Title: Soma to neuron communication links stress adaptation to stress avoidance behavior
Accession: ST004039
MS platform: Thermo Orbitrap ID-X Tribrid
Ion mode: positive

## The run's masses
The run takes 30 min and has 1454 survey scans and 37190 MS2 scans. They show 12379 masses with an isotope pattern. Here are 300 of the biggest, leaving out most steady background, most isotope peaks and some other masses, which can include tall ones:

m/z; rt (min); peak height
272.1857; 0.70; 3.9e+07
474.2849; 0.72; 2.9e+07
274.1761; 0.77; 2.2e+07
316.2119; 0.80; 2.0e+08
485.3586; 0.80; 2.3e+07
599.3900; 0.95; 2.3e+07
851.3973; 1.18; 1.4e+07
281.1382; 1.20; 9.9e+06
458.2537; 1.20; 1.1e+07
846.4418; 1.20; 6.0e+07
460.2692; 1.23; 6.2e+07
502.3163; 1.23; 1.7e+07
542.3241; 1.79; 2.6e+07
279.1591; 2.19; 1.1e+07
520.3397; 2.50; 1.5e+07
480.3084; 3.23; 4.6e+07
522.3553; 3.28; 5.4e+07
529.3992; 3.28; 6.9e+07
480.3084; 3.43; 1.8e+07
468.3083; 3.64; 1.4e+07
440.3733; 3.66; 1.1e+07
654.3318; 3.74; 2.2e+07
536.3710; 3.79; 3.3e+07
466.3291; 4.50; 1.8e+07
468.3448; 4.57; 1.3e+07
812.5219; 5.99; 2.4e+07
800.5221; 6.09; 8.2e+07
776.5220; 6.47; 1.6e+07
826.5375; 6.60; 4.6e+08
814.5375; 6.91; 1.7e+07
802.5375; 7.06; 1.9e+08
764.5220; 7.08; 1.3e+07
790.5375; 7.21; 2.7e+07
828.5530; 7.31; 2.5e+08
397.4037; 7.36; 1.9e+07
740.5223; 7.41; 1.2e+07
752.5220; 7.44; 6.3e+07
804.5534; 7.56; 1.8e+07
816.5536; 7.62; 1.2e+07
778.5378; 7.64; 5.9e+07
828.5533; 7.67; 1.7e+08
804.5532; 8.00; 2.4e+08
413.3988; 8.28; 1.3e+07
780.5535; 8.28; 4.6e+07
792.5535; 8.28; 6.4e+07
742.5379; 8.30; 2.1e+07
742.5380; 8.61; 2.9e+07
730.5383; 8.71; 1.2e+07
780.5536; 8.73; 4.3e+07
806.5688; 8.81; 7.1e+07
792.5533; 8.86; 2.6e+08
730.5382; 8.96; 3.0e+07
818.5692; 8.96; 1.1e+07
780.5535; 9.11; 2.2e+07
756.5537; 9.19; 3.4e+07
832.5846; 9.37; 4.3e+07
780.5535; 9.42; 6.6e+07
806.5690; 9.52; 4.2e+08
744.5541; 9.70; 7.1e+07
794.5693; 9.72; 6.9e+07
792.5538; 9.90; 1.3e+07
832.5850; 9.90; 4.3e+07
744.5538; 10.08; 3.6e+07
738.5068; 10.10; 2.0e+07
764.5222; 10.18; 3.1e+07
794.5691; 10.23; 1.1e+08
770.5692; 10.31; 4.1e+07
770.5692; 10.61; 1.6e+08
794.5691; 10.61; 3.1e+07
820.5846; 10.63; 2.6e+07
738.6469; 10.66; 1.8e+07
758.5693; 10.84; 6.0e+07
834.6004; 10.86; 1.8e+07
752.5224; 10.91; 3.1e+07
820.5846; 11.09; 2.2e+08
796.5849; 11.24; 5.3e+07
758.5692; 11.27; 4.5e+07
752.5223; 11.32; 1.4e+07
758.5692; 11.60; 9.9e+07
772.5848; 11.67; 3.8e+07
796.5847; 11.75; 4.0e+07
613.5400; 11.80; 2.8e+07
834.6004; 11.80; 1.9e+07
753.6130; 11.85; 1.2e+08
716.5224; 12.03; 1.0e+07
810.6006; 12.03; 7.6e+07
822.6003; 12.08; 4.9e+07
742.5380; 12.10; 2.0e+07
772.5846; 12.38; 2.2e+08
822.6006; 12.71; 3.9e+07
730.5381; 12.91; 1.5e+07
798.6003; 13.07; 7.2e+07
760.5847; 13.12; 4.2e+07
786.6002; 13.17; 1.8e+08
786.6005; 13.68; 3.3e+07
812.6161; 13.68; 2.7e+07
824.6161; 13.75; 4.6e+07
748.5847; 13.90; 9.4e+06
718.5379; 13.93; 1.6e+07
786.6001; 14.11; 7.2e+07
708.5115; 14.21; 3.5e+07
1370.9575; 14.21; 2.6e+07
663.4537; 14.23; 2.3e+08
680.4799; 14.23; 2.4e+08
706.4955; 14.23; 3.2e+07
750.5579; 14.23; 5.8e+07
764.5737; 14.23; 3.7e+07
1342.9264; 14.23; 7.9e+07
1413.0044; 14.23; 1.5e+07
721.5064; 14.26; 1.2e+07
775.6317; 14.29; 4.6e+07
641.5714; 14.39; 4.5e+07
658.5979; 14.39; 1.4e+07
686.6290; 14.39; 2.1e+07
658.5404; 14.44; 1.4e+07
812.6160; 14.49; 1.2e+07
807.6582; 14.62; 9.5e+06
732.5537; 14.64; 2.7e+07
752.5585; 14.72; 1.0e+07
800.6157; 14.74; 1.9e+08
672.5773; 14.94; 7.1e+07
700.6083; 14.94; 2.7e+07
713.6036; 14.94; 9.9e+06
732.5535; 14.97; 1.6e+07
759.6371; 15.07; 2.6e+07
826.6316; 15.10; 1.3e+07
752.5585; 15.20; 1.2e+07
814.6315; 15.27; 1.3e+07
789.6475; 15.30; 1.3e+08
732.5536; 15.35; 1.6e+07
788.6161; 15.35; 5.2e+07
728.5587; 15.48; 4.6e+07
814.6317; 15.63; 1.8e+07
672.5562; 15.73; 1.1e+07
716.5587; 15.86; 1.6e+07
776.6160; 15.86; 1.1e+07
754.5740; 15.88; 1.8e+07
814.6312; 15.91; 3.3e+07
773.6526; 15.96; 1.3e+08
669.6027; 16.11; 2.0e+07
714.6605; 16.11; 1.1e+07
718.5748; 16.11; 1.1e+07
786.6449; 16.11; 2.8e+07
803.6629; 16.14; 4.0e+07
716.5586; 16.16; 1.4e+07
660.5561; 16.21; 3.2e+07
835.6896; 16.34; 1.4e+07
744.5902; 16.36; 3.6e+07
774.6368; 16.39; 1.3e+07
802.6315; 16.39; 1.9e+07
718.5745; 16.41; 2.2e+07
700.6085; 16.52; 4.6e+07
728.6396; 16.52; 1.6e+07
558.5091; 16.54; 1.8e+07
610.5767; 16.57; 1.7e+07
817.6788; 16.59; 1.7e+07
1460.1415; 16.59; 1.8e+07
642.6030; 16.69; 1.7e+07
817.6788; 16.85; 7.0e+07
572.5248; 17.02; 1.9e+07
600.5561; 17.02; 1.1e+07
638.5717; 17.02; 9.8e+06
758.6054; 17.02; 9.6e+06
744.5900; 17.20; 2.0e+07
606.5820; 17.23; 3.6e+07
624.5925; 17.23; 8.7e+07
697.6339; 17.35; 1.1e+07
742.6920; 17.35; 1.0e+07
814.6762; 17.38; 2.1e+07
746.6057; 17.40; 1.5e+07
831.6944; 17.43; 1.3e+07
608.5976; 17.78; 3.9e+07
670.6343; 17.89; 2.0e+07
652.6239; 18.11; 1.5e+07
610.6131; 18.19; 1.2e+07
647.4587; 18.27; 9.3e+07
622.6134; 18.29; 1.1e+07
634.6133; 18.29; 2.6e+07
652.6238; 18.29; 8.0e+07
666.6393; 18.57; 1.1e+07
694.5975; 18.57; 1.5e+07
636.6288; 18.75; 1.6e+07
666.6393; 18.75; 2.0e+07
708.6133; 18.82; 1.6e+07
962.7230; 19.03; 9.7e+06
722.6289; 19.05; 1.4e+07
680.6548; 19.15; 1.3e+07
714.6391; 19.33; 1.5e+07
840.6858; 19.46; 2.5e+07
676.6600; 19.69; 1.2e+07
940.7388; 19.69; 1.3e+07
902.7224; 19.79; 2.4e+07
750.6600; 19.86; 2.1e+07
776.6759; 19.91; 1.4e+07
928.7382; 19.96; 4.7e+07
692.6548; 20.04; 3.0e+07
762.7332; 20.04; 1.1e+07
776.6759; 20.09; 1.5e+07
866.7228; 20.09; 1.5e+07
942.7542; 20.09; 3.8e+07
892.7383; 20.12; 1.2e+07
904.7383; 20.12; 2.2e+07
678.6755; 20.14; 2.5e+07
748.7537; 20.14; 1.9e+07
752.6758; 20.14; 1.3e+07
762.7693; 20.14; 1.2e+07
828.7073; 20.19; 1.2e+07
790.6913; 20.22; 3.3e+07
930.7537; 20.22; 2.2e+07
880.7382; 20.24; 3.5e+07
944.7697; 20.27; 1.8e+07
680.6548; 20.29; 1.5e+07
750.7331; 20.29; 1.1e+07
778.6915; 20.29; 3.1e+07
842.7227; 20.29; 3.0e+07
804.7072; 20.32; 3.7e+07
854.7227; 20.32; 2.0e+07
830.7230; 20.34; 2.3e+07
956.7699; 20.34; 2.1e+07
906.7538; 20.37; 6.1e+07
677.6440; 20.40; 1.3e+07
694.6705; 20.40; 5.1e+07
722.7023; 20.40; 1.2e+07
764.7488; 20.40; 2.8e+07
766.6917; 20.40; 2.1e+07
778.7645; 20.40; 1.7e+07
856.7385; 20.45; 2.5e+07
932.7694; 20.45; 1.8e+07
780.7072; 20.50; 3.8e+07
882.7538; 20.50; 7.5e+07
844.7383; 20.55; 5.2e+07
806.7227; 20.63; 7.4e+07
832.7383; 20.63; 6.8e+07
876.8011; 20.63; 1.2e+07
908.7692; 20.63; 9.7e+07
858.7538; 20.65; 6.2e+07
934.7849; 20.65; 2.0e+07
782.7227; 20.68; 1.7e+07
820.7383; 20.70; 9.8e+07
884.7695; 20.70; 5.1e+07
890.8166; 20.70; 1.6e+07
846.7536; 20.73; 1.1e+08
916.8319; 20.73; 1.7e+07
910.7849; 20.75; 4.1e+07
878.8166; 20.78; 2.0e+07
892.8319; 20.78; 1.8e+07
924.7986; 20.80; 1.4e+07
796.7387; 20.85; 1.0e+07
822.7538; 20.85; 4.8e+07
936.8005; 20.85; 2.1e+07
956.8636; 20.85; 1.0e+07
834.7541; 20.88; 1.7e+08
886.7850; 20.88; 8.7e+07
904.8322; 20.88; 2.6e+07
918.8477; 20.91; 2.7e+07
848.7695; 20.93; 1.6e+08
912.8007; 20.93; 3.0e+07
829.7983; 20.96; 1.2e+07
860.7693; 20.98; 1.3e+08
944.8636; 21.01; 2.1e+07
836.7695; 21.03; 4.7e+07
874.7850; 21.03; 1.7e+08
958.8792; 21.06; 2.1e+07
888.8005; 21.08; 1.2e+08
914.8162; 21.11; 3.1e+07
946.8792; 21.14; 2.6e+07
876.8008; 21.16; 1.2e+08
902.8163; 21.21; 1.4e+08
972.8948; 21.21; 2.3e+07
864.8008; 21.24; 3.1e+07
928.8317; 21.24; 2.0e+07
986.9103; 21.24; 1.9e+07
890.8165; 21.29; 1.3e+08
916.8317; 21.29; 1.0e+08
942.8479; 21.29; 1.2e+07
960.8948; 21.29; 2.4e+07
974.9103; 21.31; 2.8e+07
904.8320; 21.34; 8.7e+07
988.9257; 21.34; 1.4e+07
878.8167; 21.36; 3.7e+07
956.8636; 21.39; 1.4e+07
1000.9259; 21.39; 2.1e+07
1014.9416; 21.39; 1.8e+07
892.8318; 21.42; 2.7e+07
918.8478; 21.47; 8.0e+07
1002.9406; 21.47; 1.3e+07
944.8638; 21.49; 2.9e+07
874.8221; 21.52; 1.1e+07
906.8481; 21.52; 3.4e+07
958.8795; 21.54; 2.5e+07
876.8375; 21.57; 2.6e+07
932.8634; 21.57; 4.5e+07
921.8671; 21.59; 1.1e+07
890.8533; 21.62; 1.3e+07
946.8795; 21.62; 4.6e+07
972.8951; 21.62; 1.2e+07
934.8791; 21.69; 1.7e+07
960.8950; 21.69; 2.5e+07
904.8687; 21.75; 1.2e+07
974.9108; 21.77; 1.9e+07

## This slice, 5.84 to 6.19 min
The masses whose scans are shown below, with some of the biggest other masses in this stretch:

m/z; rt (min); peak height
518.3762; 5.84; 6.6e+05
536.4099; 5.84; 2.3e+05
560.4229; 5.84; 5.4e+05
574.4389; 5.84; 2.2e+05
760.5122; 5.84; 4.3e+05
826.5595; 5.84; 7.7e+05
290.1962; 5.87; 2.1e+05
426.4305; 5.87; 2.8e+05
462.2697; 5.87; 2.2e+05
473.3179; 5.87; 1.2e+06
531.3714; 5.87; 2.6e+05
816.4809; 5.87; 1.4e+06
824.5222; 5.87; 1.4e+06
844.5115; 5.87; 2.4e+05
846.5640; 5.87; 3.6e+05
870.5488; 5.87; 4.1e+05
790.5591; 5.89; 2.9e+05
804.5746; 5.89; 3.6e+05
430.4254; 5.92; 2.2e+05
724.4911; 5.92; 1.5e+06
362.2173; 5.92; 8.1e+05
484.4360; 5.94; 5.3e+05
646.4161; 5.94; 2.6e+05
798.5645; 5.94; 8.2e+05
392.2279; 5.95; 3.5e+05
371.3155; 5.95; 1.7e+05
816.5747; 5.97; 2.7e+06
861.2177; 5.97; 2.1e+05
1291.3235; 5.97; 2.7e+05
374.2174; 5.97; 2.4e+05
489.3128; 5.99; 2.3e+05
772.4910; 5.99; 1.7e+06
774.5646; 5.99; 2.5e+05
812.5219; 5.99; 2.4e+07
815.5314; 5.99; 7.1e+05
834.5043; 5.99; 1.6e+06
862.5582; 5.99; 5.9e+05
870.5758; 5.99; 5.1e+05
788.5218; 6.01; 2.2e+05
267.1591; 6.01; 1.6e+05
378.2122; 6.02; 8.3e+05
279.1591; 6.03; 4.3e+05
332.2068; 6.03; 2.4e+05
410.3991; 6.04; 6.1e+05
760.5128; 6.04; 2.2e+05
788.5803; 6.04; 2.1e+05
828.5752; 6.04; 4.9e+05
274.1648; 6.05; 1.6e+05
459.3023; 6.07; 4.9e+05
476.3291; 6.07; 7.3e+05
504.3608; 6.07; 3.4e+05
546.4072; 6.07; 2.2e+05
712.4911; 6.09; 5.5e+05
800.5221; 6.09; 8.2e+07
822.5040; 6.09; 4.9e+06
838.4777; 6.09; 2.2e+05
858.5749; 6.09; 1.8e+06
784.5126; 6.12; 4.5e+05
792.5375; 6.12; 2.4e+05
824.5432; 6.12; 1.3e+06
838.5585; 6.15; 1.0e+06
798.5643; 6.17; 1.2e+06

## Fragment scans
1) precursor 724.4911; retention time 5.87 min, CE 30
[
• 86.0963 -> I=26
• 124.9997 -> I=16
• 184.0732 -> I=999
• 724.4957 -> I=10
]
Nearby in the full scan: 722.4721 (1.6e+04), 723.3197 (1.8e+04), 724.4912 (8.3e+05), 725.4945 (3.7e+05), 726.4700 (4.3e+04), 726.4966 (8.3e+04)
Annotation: Likely formula C40H70NO8P ([M+H]+, ion C40H71NO8P+). Confidence 0.98.
Annotated peaks:
724.4957 C40H71NO8P+ (precursor)
184.0732 C5H15NO4P+

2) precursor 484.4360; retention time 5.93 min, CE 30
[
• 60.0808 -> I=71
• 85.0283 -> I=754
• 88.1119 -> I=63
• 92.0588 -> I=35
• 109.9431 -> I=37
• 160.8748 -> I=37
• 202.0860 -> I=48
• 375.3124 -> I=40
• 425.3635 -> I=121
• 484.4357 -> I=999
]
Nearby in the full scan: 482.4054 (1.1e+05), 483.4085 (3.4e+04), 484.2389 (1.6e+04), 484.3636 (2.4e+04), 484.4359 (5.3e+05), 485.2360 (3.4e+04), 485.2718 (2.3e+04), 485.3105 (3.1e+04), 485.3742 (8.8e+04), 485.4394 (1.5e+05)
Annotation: Lipid: CAR 22:0 (C29H57NO4, [M+H]+). The spectrum gives chain length, not branching or attachment site.
Annotated peaks:
484.4357 C29H58NO4+ (precursor)
88.1119 C5H14N+
85.0283 C4H5O2+
60.0808 C3H10N+

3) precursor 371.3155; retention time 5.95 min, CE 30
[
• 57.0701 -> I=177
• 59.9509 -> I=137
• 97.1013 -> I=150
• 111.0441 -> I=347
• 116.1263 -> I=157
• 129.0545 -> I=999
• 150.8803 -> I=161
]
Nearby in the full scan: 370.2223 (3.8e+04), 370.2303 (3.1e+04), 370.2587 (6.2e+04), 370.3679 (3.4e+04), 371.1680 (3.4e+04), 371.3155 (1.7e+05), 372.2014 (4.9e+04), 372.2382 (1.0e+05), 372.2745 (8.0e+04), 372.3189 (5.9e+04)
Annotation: The ion is C22H43O4+. Confidence 0.98.
Annotated peaks:
129.0545 C6H9O3+
111.0441 C6H7O2+
97.1013 C7H13+
57.0701 C4H9+

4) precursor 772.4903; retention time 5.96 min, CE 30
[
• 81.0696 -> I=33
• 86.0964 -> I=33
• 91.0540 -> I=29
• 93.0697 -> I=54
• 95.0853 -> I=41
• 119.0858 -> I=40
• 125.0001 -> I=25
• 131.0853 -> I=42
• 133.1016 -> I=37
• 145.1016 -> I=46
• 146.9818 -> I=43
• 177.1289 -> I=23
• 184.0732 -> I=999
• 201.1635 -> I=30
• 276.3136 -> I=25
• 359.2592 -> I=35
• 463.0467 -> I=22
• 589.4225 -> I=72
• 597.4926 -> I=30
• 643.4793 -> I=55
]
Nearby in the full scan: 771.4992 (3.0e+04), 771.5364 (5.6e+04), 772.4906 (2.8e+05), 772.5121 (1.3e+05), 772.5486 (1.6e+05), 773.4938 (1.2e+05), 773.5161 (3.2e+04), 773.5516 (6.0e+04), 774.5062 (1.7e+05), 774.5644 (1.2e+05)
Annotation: The ion is C42H72NNaO8P+. Confidence 0.92. Class: Glycerophospholipids. Another ion of the same compound would help confirm this.
Annotated peaks:
146.9818 C2H5NaO4P+
145.1016 C11H13+
131.0853 C10H11+
119.0858 C9H11+
95.0853 C7H11+
93.0697 C7H9+

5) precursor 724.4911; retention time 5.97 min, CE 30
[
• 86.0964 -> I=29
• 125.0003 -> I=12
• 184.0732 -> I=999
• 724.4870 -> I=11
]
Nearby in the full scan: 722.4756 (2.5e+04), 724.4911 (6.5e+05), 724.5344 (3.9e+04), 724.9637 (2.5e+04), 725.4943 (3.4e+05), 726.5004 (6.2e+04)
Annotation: Likely formula C40H70NO8P ([M+H]+, ion C40H71NO8P+). Confidence 0.98. Class: Glycerophospholipids.
Annotated peaks:
724.4870 C40H71NO8P+ (precursor)
184.0732 C5H15NO4P+

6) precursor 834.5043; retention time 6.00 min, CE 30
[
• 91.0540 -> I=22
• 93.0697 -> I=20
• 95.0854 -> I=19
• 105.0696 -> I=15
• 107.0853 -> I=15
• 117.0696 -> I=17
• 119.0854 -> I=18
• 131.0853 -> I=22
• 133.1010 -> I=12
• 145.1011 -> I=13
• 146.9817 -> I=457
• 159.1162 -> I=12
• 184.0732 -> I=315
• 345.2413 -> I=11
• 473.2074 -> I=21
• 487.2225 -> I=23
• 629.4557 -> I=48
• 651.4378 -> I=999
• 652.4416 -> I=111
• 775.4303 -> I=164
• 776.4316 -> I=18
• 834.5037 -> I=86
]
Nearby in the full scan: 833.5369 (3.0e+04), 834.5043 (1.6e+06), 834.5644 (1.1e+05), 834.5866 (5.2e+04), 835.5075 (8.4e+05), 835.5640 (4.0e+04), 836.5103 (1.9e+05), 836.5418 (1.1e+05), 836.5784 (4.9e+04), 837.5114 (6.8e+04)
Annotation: Best ion formula, uncertain: C47H74NNaO8P+.
Annotated peaks:
834.5037 C47H74NNaO8P+ (precursor)
775.4303 C44H65NaO8P+ loss of C3H9N
629.4557 C42H61O4+
146.9817 C2H5NaO4P+

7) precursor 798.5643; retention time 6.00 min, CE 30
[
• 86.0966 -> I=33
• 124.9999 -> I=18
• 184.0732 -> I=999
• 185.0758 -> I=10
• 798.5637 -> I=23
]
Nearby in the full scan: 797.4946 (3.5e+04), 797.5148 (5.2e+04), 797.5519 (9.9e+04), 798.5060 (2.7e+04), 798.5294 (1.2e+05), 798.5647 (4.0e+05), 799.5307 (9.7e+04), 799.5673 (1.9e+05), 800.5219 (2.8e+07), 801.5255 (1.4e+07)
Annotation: Lipid PC 36:4;O (C44H80NO9P, [M+H]+); chains and positions are not fixed. Confidence 0.98.
Annotated peaks:
798.5637 C44H81NO9P+ (precursor)
184.0732 C5H15NO4P+

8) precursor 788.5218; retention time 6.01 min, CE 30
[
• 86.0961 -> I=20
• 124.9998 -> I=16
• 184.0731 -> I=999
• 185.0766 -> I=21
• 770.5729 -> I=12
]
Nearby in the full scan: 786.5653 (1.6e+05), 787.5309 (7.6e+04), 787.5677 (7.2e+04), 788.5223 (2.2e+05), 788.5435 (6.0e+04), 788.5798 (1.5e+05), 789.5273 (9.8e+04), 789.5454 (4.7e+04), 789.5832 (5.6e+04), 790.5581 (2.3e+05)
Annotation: Best ion formula, uncertain: C45H75NO8P+. Confidence 0.82. Class: Glycerophospholipids.
Annotated peaks:
184.0731 C5H15NO4P+

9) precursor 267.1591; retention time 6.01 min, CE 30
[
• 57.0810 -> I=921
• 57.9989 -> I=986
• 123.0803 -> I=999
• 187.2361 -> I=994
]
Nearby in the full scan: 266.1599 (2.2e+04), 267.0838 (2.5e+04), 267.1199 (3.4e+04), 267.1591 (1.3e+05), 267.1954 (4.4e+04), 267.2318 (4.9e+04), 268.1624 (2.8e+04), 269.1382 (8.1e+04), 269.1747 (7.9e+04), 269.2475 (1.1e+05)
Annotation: Best ion formula, uncertain: C15H23O4+. Much of the strong signal is not assigned to this ion. The spectrum may be mixed.

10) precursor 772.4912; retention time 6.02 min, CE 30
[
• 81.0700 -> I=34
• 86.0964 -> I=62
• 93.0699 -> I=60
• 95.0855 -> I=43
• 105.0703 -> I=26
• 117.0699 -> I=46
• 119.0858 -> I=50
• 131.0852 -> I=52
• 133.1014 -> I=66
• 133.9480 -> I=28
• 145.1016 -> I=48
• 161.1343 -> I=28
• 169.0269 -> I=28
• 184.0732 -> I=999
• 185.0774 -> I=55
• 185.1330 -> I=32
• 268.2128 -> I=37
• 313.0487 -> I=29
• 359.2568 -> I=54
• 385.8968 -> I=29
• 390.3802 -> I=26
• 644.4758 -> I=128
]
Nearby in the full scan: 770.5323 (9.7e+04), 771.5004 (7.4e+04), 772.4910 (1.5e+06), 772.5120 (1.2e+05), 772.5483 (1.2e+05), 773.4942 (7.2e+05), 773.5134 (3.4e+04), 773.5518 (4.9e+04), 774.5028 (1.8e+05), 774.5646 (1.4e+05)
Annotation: phosphatidylcholine; PC 36:9; C44H70NO8P; [M+H]+. Sum composition; the individual chains are not resolved.
Annotated peaks:
359.2568 C23H35O3+
184.0732 C5H15NO4P+
145.1016 C11H13+
133.1014 C10H13+
131.0852 C10H11+
119.0858 C9H11+
117.0699 C9H9+
95.0855 C7H11+
93.0699 C7H9+
86.0964 C5H12N+

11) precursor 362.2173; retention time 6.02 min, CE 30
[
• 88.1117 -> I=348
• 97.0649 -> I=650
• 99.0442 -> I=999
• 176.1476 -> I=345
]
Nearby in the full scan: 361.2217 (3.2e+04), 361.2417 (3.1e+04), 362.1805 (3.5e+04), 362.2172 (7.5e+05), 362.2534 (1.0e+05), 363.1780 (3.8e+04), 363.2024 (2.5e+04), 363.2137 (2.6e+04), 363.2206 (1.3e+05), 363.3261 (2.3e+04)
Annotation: The ion is C17H32NO7+. Confidence 0.96.
Annotated peaks:
99.0442 C5H7O2+
97.0649 C6H9O+

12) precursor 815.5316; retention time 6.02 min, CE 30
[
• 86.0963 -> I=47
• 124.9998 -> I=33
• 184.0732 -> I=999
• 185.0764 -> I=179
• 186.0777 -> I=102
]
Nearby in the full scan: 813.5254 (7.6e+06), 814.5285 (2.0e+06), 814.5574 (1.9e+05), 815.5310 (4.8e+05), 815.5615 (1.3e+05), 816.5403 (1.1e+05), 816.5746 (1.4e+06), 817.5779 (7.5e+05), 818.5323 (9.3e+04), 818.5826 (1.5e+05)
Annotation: Best ion formula, uncertain: C46H76N2O8P+. Another ion of the same compound would help confirm this. Confidence 0.68.
Annotated peaks:
184.0732 C5H15NO4P+
86.0963 C5H12N+

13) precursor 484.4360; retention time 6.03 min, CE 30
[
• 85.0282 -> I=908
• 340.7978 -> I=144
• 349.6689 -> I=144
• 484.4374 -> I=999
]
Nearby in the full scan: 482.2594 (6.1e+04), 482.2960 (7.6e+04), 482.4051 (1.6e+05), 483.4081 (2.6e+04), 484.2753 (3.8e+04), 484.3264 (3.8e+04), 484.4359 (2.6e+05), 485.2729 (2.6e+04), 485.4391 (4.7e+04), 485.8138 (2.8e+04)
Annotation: Best ion formula, uncertain: C29H58NO4+. Confidence 0.72.
Annotated peaks:
484.4374 C29H58NO4+ (precursor)
85.0282 C4H5O2+

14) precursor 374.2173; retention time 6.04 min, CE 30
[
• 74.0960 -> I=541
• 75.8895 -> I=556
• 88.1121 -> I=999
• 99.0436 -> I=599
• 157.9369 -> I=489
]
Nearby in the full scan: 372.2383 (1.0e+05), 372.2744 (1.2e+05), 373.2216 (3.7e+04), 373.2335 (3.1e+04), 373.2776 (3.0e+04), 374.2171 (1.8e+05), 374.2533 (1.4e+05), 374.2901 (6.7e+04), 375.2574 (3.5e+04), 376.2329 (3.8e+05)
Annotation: Best ion formula, uncertain: C18H32NO7+. This scan alone may not settle the call. Confidence 0.84. The spectrum may be mixed.
Annotated peaks:
99.0436 C5H7O2+
88.1121 C5H14N+
74.0960 C4H12N+

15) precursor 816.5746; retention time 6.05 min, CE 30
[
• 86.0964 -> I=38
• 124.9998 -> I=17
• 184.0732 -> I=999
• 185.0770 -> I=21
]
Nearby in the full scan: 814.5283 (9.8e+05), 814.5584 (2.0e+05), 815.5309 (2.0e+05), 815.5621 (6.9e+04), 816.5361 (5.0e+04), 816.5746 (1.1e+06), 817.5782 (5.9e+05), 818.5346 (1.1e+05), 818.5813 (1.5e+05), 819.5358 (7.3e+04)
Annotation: Likely the lipid PC 36:3;O2 (C44H82NO10P, [M+H]+). Confidence 0.79.
Annotated peaks:
184.0732 C5H15NO4P+

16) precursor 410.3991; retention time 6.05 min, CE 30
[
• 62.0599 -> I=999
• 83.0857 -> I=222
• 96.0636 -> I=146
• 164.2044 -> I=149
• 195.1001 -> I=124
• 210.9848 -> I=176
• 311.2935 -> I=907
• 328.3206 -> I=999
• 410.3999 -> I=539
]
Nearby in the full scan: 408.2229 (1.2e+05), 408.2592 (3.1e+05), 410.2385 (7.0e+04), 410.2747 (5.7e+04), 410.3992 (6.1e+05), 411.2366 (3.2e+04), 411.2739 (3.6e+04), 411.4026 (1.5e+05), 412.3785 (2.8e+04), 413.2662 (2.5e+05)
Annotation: Level 3: NAE 24:1 | C26H51NO2 | [M+H]+.
Annotated peaks:
410.3999 C26H52NO2+ (precursor)
328.3206 C20H42NO2+ loss of C6H10
311.2935 C20H39O2+ loss of C6H13N
83.0857 C6H11+
62.0599 C2H8NO+

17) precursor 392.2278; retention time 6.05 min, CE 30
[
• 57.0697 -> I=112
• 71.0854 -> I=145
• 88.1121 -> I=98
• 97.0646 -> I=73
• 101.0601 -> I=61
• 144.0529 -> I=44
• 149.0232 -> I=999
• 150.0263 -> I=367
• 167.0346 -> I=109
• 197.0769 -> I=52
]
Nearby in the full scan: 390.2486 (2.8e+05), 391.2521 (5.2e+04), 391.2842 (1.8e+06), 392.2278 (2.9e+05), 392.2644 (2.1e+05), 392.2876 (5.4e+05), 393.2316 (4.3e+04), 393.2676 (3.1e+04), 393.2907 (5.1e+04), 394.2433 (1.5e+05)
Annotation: Best ion formula, uncertain: C18H34NO8+. Another ion of the same compound would help confirm this. Confidence 0.74. The spectrum may be mixed.
Annotated peaks:
167.0346 C8H7O4+
149.0232 C8H5O3+
101.0601 C5H9O2+
97.0646 C6H9O+
88.1121 C5H14N+
71.0854 C5H11+
57.0697 C4H9+

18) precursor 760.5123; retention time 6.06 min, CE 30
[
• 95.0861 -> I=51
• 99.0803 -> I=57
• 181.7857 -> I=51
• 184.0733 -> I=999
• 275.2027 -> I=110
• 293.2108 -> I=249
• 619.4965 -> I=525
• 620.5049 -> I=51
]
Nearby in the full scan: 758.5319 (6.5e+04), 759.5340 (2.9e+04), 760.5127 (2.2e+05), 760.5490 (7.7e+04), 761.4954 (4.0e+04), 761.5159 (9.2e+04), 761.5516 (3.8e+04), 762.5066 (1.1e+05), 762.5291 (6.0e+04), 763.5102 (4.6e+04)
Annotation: The ion is C40H75NO10P+. Confidence 0.97.
Annotated peaks:
293.2108 C18H29O3+
184.0733 C5H15NO4P+
99.0803 C6H11O+
95.0861 C7H11+

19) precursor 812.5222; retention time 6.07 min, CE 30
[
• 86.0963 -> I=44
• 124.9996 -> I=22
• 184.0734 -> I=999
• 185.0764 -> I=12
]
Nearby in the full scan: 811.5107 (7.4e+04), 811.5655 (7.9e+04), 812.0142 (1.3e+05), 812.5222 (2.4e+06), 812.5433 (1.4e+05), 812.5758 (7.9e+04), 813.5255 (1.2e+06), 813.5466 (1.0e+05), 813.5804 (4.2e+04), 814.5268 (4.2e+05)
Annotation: Best ion formula, uncertain: C47H75NO8P+.
Annotated peaks:
184.0734 C5H15NO4P+
86.0963 C5H12N+

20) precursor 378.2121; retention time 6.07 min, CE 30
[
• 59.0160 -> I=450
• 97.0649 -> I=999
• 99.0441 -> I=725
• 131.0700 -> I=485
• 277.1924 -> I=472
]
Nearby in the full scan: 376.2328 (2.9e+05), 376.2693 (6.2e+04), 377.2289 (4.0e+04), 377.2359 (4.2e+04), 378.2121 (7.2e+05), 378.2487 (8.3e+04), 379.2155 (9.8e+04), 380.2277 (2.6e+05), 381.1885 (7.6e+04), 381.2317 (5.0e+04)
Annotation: Likely formula C17H28O8 ([M+NH4]+, ion C17H32NO8+). This scan alone may not settle the call. Confidence 0.79.
Annotated peaks:
131.0700 C6H11O3+
99.0441 C5H7O2+
97.0649 C6H9O+

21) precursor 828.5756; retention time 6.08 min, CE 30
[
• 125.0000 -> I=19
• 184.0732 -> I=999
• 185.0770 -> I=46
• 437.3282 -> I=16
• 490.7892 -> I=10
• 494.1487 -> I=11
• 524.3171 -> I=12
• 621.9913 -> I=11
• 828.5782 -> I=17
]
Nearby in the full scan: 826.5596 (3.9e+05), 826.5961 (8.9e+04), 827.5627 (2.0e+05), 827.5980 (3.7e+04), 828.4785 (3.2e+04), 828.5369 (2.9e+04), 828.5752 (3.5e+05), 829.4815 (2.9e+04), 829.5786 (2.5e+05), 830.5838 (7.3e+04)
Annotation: Best ion formula, uncertain: C45H83NO10P+. Confidence 0.53.
Annotated peaks:
828.5782 C45H83NO10P+ (precursor)
184.0732 C5H15NO4P+

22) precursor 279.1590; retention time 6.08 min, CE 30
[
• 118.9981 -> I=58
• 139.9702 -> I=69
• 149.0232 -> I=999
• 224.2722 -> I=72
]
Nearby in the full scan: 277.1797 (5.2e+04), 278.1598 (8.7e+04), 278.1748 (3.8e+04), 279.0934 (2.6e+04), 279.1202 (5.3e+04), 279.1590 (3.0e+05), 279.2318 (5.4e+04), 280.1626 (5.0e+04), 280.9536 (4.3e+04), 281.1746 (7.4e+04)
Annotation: The ion is C16H23O4+. Confidence 1.00.
Possible structures for C16H22O4 [M+H]+ (probability):
0.26 Dibutyl phthalate, CCCCOC(=O)c1ccccc1C(=O)OCCCC
0.04 Octyl hydrogen phthalate, CCCCCCCCOC(=O)c1ccccc1C(=O)O
0.04 Diisobutyl phthalate, CC(C)COC(=O)c1ccccc1C(=O)OCC(C)C
0.66 not listed
Annotated peaks:
149.0232 C8H5O3+ loss of C8H18O

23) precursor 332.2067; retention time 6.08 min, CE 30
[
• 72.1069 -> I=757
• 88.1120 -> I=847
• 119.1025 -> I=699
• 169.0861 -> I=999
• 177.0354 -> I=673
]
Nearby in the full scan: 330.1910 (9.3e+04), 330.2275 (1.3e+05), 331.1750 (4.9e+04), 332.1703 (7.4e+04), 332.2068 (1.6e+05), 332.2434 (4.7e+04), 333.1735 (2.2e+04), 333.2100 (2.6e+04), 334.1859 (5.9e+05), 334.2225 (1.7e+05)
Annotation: Best ion formula, uncertain: C16H30NO6+. This scan alone may not settle the call. Much of the strong signal is not assigned to this ion.

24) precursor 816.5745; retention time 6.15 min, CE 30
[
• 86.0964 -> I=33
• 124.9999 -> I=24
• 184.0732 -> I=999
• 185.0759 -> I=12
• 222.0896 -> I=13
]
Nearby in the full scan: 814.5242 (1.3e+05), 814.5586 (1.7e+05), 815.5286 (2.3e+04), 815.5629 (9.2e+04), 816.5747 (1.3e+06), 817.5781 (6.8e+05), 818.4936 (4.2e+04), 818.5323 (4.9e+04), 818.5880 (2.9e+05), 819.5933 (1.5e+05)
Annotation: Likely the lipid PC 36:3;O2 (C44H82NO10P, [M+H]+). Confidence 0.88.
Annotated peaks:
184.0732 C5H15NO4P+

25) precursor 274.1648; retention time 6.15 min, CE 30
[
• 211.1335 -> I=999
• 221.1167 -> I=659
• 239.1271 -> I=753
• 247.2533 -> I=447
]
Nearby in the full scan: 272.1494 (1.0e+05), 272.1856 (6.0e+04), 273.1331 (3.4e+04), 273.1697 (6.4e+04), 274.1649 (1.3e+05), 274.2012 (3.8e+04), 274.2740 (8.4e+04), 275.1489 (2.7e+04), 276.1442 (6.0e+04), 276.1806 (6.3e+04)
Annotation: The ion is C13H24NO5+.

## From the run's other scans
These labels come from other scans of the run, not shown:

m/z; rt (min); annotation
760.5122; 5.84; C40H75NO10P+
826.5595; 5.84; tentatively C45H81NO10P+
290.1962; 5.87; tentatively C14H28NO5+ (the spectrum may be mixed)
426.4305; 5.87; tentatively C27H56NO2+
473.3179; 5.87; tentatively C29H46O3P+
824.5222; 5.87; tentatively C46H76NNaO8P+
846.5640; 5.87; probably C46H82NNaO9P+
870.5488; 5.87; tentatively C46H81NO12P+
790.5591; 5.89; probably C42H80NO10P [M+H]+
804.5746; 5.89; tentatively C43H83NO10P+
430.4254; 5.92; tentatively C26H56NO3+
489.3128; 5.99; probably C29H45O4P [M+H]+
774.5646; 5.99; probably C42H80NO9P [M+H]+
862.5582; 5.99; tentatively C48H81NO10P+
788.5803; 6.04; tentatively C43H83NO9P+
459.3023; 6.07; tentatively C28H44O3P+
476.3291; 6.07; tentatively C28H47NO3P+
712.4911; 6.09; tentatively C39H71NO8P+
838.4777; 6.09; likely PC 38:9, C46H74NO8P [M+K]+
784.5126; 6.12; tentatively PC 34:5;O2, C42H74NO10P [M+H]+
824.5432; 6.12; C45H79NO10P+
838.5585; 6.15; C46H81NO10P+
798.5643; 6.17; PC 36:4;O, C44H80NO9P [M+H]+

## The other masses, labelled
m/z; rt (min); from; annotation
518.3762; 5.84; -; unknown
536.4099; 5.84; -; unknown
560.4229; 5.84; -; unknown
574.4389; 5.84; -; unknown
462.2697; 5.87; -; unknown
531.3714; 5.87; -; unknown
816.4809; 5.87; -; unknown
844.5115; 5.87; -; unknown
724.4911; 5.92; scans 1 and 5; probably C40H70NO8P [M+H]+
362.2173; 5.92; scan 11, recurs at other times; C17H32NO7+ (perhaps background, or a peak's tail)
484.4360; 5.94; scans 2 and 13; CAR 22:0, C29H57NO4 [M+H]+
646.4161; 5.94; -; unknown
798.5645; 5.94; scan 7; PC 36:4;O, C44H80NO9P [M+H]+
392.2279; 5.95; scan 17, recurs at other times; tentatively C18H34NO8+ (the spectrum may be mixed) (perhaps background, or a peak's tail)
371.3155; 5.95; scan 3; C22H43O4+
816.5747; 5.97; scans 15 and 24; likely PC 36:3;O2, C44H82NO10P [M+H]+
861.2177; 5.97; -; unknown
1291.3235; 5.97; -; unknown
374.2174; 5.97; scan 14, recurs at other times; tentatively C18H32NO7+ (the spectrum may be mixed) (perhaps background, or a peak's tail)
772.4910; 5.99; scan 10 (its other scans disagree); PC 36:9, C44H70NO8P [M+H]+
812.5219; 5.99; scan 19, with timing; tentatively C47H75NO8P+, though it may just be [M+K]+ of the molecule that gives 774.5646 (C42H80NO9P)
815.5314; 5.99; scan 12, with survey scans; probably an isotope peak of 812.5219, and not the ion that its scan alone suggests
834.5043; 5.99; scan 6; tentatively C47H74NNaO8P+
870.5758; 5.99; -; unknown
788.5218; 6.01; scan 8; tentatively C45H75NO8P+
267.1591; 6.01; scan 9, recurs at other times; tentatively C15H23O4+ (the spectrum may be mixed) (perhaps background, or a peak's tail)
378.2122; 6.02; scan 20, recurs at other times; probably C17H28O8 [M+NH4]+ (perhaps background, or a peak's tail)
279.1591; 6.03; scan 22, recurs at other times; C16H23O4+ (perhaps background, or a peak's tail)
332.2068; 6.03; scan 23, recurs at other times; tentatively C16H30NO6+ (the spectrum may be mixed) (perhaps background, or a peak's tail)
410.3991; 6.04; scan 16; NAE 24:1, C26H51NO2 [M+H]+
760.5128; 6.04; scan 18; C40H75NO10P+
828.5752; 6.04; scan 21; tentatively C45H83NO10P+
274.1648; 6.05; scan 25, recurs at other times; probably C13H24NO5+ (perhaps background, or a peak's tail)
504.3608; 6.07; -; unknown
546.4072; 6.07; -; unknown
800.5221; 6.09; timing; probably [M+H]+ of the molecule that gives 838.4777 (likely PC 38:9)
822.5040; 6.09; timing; probably [M+Na]+ of the molecule that gives 838.4777 (likely PC 38:9)
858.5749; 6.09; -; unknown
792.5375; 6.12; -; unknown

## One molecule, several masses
- At 6.09 min, 3 masses probably come from one molecule, likely PC 38:9 (C46H74NO8P): 838.4777 [M+K]+, 800.5221 [M+H]+ and 822.5040 [M+Na]+.